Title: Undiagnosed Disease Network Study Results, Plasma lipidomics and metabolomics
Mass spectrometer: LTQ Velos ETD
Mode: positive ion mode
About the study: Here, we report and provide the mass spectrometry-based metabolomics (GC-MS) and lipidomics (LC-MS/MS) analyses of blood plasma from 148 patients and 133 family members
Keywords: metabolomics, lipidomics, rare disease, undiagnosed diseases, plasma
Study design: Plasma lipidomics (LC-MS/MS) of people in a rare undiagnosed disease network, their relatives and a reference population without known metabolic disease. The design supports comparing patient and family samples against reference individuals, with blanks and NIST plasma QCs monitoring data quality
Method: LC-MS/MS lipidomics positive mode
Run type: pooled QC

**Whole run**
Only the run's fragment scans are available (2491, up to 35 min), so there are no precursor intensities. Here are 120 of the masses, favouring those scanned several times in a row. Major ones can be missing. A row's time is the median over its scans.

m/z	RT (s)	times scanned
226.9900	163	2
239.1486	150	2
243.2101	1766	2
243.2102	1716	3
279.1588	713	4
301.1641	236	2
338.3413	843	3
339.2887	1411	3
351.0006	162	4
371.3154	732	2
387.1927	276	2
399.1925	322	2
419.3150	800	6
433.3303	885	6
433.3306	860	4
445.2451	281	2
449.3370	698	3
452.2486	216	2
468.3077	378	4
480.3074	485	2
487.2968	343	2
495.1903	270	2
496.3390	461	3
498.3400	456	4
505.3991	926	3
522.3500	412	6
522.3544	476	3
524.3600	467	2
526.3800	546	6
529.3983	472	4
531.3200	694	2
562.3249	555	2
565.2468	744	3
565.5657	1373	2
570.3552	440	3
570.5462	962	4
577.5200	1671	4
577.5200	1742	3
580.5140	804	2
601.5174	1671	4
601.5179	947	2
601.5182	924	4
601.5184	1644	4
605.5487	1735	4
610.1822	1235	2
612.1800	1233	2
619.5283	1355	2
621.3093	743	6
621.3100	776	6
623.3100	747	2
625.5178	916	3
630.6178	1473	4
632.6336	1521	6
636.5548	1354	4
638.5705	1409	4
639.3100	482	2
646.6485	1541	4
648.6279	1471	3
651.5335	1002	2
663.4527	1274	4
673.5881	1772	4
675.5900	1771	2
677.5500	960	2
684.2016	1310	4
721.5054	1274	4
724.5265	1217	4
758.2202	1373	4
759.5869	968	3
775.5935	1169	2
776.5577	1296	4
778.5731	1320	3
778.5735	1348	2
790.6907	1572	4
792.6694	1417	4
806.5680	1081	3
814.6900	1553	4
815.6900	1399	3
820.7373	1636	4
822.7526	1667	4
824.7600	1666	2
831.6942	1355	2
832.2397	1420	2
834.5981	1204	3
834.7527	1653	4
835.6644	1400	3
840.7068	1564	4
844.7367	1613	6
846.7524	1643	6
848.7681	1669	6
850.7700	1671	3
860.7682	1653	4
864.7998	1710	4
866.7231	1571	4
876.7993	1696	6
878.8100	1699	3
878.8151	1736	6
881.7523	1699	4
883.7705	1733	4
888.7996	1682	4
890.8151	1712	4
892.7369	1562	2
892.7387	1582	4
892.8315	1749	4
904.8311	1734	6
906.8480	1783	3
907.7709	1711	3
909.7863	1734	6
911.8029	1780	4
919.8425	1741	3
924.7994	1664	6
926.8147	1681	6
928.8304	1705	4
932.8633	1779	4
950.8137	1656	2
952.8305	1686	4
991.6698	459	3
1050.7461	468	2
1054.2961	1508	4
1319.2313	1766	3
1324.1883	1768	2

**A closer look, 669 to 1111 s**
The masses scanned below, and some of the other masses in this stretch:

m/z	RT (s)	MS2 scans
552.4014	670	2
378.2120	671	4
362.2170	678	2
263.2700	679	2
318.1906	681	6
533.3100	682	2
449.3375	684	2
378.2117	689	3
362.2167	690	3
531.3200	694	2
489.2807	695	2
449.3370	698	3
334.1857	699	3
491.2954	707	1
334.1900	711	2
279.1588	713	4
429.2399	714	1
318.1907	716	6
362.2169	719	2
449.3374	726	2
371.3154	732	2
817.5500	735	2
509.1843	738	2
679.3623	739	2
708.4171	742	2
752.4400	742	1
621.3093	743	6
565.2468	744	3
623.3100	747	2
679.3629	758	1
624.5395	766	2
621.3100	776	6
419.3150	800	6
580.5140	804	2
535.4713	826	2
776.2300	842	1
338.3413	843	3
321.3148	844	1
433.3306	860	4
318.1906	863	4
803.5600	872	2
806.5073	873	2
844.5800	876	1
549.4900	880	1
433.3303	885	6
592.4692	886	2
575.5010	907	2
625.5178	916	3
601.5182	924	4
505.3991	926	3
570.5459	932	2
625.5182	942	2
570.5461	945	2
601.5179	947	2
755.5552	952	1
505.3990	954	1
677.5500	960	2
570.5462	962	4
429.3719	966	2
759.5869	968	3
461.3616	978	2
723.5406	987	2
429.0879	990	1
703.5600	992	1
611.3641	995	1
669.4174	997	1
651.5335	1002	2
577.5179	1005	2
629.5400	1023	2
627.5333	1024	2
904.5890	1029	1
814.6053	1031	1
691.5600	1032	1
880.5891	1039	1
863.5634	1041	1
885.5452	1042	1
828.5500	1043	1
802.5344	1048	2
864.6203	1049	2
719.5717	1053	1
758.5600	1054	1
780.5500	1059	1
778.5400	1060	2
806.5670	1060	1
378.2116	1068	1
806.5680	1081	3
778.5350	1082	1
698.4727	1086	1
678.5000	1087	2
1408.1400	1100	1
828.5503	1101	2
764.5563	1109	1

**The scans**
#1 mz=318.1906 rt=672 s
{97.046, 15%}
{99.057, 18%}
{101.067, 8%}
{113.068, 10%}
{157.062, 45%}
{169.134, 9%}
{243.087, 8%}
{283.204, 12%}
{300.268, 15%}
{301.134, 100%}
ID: Ion formula C15H28NO6+; adduct and structure open. This scan alone may not settle the call. Some main peaks are unassigned, so the spectrum may be mixed.

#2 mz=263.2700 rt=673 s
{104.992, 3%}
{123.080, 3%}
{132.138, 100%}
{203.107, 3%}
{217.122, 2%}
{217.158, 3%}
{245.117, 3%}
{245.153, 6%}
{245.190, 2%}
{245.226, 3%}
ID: Ion formula probably C14H35N2O2+.
Assigned peaks: 132.138 C7H18NO+

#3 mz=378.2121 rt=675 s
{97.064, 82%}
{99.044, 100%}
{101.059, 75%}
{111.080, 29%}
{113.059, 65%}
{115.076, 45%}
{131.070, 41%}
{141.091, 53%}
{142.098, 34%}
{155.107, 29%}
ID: Ion formula probably C17H32NO8+. This spectrum alone may not be enough to confirm it.
Assigned peaks: 155.107 C9H15O2+; 141.091 C8H13O2+; 131.070 C6H11O3+; 115.076 C6H11O2+; 113.059 C6H9O2+; 111.080 C7H11O+; 101.059 C5H9O2+; 99.044 C5H7O2+; 97.064 C6H9O+

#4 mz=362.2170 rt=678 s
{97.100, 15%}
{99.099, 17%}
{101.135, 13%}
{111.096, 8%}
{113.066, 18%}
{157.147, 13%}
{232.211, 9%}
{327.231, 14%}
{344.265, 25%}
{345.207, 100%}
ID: Ion formula probably C17H32NO7+. This scan alone may not settle the call.

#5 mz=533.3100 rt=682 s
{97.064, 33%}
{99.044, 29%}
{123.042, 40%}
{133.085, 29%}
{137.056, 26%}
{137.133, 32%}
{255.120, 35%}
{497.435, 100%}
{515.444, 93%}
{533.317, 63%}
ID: Ion formula probably C28H46NaO8+. This scan alone may not settle the call.

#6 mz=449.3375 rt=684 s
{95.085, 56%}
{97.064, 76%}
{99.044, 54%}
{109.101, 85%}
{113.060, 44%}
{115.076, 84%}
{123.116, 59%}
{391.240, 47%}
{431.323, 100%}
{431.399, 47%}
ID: Ion formula probably C26H45N2O4+. This scan alone may not settle the call.

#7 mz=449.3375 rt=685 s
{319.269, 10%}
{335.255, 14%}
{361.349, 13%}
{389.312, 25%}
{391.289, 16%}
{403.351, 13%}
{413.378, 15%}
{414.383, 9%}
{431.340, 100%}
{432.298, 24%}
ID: Ion formula probably C26H45N2O4+. This scan alone may not settle the call.

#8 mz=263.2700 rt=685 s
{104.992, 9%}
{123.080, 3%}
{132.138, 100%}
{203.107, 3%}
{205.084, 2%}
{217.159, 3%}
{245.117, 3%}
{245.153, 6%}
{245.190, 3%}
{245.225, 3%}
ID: Ion formula probably C14H35N2O2+.
Assigned peaks: 132.138 C7H18NO+

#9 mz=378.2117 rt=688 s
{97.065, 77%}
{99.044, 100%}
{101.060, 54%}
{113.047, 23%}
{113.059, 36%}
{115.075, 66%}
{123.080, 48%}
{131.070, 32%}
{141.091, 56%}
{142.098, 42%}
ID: Ion formula probably C17H32NO8+. This spectrum alone may not be enough to confirm it.
Assigned peaks: 141.091 C8H13O2+; 131.070 C6H11O3+; 123.080 C8H11O+; 115.075 C6H11O2+; 113.059 C6H9O2+; 101.060 C5H9O2+; 99.044 C5H7O2+; 97.065 C6H9O+

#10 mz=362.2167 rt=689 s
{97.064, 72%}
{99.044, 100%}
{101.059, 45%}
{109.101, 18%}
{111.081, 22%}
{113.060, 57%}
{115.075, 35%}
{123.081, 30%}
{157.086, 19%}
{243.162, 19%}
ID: Likely formula C17H28O7 ([M+NH4]+, ion C17H32NO7+).
Assigned peaks: 243.162 C16H21NO+•; 157.086 C8H13O3+; 123.081 C8H11O+; 115.075 C6H11O2+; 113.060 C6H9O2+; 111.081 C7H11O+; 109.101 C8H13+; 101.059 C5H9O2+; 99.044 C5H7O2+; 97.064 C6H9O+

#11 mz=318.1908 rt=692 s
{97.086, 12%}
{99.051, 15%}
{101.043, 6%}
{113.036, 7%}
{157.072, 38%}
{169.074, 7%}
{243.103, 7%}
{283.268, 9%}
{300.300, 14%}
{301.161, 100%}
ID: Ion formula probably C15H28NO6+. This scan alone may not settle the call.

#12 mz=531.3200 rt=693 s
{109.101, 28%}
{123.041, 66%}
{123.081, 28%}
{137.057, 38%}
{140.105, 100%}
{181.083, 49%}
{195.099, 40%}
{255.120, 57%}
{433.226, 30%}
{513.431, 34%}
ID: Fragments with one fitting formula: 123.081 C8H11O+, 109.101 C8H13+.

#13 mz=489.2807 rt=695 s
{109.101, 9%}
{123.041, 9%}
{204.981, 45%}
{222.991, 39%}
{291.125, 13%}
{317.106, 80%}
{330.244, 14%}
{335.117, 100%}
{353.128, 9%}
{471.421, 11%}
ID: Fragments with one fitting formula: 109.101 C8H13+.

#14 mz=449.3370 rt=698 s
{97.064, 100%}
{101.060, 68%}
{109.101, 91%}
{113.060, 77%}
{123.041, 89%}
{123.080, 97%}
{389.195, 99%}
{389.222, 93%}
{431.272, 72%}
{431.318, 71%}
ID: Ion formula probably C26H45N2O4+.

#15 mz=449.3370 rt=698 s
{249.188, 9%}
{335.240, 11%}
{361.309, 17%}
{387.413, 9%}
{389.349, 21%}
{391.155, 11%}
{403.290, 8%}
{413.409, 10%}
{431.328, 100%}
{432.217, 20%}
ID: Ion formula probably C26H45N2O4+.

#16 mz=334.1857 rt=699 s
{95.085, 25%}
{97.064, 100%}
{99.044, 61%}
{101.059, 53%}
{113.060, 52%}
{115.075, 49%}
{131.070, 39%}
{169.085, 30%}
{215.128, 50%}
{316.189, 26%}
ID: Tentative formulas, best first: C15H28NO7+, score 0.42. Fragments with one fitting formula: 131.070 C6H11O3+, 115.075 C6H11O2+, 113.060 C6H9O2+, 101.059 C5H9O2+, 99.044 C5H7O2+, 97.064 C6H9O+, 95.085 C7H11+.

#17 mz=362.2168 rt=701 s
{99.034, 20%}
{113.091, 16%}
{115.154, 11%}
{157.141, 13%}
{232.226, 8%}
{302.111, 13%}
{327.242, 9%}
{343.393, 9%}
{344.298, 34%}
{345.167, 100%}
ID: Ion formula C17H32NO7+; adduct and structure open. This scan alone may not settle the call.

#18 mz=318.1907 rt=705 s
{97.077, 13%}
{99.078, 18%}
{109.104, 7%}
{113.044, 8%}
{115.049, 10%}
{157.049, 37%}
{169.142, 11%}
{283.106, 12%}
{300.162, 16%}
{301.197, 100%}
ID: Ion formula C15H28NO6+; adduct and structure open. This scan alone may not settle the call. Some main peaks are unassigned, so the spectrum may be mixed.

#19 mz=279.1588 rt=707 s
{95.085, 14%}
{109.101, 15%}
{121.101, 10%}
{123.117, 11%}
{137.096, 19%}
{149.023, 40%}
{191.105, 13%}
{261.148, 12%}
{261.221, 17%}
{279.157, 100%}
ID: Likely formula C16H22O4 ([M+H]+, ion C16H23O4+).
Possible structures for C16H22O4 [M+H]+ (probability): 0.12 Dibutyl phthalate, CCCCOC(=O)c1ccccc1C(=O)OCCCC; 0.04 Octyl hydrogen phthalate, CCCCCCCCOC(=O)c1ccccc1C(=O)O; 0.84 other
Assigned peaks: 279.157 precursor; 261.148 C16H21O3+ (H2O lost); 149.023 C8H5O3+; 137.096 C9H13O+; 123.117 C9H15+; 121.101 C9H13+; 109.101 C8H13+; 95.085 C7H11+

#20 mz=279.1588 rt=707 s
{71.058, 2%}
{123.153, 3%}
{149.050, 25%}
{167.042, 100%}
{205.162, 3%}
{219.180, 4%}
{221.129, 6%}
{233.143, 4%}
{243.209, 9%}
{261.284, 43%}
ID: Ion formula C16H23O4+; adduct and structure open. This scan alone may not settle the call. Some main peaks are unassigned, so the spectrum may be mixed.

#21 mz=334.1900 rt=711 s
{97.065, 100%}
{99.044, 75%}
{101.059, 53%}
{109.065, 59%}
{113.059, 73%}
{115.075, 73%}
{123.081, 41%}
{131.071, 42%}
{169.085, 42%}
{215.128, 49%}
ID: Fragments with one fitting formula: 131.071 C6H11O3+, 123.081 C8H11O+, 115.075 C6H11O2+, 113.059 C6H9O2+, 109.065 C7H9O+, 101.059 C5H9O2+, 99.044 C5H7O2+, 97.065 C6H9O+.

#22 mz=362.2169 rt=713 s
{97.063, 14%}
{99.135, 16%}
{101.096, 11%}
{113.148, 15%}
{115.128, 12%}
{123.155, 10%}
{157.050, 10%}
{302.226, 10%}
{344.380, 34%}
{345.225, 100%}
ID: Ion formula C17H32NO7+; adduct and structure open. This scan alone may not settle the call.

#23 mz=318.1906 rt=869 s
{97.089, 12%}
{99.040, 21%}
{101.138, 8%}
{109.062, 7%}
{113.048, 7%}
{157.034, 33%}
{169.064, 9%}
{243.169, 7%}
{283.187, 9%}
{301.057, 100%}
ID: Ion formula C15H28NO6+; adduct and structure open. This scan alone may not settle the call. Some main peaks are unassigned, so the spectrum may be mixed.

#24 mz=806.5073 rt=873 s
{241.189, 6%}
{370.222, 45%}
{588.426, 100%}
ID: Likely formula C48H69N3O6 ([M+Na]+, ion C48H69N3NaO6+). Class: Benzene and substituted derivatives. This scan alone may not settle the call.
Assigned peaks: 588.426 C35H58NO6+; 370.222 C19H32NO6+; 241.189 C11H26N2NaO2+

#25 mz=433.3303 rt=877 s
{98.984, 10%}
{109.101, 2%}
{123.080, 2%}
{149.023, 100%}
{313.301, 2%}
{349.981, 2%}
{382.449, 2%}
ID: Likely formula C27H44O4 ([M+H]+, ion C27H45O4+). This scan alone may not settle the call.
Assigned peaks: 149.023 C8H5O3+

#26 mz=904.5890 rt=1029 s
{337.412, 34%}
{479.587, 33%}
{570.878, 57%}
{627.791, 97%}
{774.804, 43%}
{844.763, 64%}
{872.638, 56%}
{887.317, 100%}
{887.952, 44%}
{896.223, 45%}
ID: Ion formula probably C47H87NO13P+. Some main peaks are unassigned, so the spectrum may be mixed.

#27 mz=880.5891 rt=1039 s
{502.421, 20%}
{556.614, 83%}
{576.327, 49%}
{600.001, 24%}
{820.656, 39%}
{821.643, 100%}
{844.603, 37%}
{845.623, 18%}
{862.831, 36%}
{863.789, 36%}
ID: Ion formula probably C45H87NO13P+. Some main peaks are unassigned, so the spectrum may be mixed.

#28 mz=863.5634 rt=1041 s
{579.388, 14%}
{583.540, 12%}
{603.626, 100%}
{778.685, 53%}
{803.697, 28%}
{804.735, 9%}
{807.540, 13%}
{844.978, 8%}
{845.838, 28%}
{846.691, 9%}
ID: Ion formula probably C45H84O13P+. This scan alone may not settle the call. Some main peaks are unassigned, so the spectrum may be mixed.

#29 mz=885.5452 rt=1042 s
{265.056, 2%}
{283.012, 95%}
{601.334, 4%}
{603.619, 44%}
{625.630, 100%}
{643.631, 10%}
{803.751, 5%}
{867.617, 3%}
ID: Ion formula probably C45H83NaO13P+. This scan alone may not settle the call.
Assigned peaks: 601.334 C27H54O12P+

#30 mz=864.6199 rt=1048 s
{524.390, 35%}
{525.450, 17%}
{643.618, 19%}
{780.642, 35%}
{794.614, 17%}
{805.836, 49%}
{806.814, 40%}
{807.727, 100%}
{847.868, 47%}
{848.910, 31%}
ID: Ion formula probably C46H90NO11S+. This scan alone may not settle the call. Some main peaks are unassigned, so the spectrum may be mixed.

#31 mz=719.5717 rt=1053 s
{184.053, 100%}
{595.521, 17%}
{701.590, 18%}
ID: Tentatively the lipid SM 34:1;O3 (C39H79N2O7P, [M+H]+). This scan alone may not settle the call.
Assigned peaks: 595.521 C37H72O3P+

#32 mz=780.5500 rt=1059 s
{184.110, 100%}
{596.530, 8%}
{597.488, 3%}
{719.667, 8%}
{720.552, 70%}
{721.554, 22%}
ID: Tentatively the lipid PC 36:5 (C44H78NO8P, [M+H]+). This scan alone may not settle the call.
Assigned peaks: 184.110 C6H19NO3P+

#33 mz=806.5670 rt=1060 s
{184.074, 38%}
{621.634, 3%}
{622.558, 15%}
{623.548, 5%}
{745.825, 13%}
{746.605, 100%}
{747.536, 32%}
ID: Ion formula probably C46H81NO8P+. This scan alone may not settle the call. Some main peaks are unassigned, so the spectrum may be mixed.

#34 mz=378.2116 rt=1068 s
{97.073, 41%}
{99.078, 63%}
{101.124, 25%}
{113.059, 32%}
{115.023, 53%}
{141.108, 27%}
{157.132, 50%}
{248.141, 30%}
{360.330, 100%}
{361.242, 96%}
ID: Ion formula probably C17H32NO8+. This scan alone may not settle the call.

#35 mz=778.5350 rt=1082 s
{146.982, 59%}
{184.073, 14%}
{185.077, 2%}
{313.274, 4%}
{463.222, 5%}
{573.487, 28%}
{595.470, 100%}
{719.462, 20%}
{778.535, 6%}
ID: Ion formula probably C42H78NNaO8P+. Class: Glycerophospholipids.
Assigned peaks: 778.535 precursor; 719.462 C39H69NaO8P+ (C3H9N lost); 573.487 C37H65O4+; 463.222 C23H37NaO6P+; 146.982 C2H5NaO4P+

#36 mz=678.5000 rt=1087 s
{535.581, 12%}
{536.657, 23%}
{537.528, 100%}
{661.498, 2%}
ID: Reads as inorganic or metal-containing ion. This scan alone may not settle the call.

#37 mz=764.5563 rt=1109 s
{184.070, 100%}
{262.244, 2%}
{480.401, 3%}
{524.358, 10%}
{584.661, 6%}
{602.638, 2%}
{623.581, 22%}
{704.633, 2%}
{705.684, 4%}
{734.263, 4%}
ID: Ion formula probably C44H79NO7P+.

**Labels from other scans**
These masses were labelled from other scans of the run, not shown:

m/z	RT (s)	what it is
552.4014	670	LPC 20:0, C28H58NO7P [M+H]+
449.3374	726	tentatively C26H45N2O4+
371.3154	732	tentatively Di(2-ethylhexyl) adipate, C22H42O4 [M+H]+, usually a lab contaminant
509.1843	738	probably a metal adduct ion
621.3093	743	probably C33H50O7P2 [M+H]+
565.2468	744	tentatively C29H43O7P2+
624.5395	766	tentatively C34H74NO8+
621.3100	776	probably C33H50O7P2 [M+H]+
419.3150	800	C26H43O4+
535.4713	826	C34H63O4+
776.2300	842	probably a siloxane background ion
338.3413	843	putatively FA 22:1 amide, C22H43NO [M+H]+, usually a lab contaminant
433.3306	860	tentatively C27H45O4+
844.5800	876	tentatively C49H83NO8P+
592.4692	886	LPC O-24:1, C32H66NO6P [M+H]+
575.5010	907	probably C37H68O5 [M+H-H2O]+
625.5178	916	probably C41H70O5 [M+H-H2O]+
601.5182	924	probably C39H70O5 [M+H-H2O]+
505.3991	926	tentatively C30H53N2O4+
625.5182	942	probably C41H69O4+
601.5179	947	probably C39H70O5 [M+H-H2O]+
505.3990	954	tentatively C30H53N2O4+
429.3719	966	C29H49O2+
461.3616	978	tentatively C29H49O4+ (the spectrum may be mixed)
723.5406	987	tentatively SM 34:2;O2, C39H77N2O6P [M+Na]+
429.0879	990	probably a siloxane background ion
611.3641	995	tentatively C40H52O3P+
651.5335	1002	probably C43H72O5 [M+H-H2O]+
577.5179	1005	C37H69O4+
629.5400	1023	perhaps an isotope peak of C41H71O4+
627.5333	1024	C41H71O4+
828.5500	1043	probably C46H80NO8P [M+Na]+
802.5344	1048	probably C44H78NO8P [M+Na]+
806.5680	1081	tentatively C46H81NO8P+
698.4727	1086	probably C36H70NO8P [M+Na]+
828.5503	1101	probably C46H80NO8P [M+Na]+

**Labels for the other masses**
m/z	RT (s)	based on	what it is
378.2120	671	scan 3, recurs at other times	tentatively C17H32NO8+ (perhaps background, or a peak's tail)
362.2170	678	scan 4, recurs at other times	tentatively C17H32NO7+ (perhaps background, or a peak's tail)
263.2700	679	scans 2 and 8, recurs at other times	tentatively C14H35N2O2+ (perhaps background, or a peak's tail)
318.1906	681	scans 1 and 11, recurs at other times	probably C15H28NO6+ (the spectrum may be mixed) (perhaps background, or a peak's tail)
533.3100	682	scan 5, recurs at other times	tentatively C28H46NaO8+ (perhaps background, or a peak's tail)
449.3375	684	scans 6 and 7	tentatively C26H45N2O4+
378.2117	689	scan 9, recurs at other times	tentatively C17H32NO8+ (perhaps background, or a peak's tail)
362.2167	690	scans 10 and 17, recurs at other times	probably C17H28O7 [M+NH4]+ (perhaps background, or a peak's tail)
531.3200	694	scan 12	unknown
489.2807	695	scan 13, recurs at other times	unknown (perhaps background, or a peak's tail)
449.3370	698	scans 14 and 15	tentatively C26H45N2O4+
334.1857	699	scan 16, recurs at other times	unknown (perhaps background, or a peak's tail)
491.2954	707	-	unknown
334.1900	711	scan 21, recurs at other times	unknown (perhaps background, or a peak's tail)
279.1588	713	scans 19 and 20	probably C16H22O4 [M+H]+
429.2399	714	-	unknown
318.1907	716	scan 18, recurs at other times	probably C15H28NO6+ (the spectrum may be mixed) (perhaps background, or a peak's tail)
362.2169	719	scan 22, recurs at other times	probably C17H32NO7+ (perhaps background, or a peak's tail)
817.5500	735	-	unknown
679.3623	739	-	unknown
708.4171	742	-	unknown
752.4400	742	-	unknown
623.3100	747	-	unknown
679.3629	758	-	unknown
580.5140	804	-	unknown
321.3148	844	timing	probably [M+H-NH3]+ of the molecule that gives 338.3413 (putatively FA 22:1 amide), usually a lab contaminant
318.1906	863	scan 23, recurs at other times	probably C15H28NO6+ (the spectrum may be mixed) (perhaps background, or a peak's tail)
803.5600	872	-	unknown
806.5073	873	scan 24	probably C48H69N3O6 [M+Na]+
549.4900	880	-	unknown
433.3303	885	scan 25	probably C27H44O4 [M+H]+
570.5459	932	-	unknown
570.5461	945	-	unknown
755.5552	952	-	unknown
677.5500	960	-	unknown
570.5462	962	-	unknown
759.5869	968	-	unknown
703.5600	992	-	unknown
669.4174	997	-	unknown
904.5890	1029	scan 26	tentatively C47H87NO13P+ (the spectrum may be mixed)
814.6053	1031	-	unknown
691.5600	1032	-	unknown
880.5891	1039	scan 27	tentatively C45H87NO13P+ (the spectrum may be mixed)
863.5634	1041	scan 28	tentatively C45H84O13P+ (the spectrum may be mixed)
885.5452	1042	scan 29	tentatively C45H83NaO13P+
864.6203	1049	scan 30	tentatively C46H90NO11S+ (the spectrum may be mixed)
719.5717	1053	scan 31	tentatively SM 34:1;O3, C39H79N2O7P [M+H]+
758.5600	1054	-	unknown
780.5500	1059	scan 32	tentatively PC 36:5, C44H78NO8P [M+H]+
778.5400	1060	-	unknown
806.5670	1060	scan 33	tentatively C46H81NO8P+ (the spectrum may be mixed)
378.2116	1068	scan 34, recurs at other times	tentatively C17H32NO8+ (perhaps background, or a peak's tail)
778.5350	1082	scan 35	tentatively C42H78NNaO8P+
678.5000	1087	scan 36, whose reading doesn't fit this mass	unknown
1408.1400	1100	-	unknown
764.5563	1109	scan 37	tentatively C44H79NO7P+

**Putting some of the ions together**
- At 843 s, 2 masses probably come from one molecule, putatively FA 22:1 amide (C22H43NO), usually a lab contaminant: 338.3413 [M+H]+ and 321.3148 [M+H-NH3]+.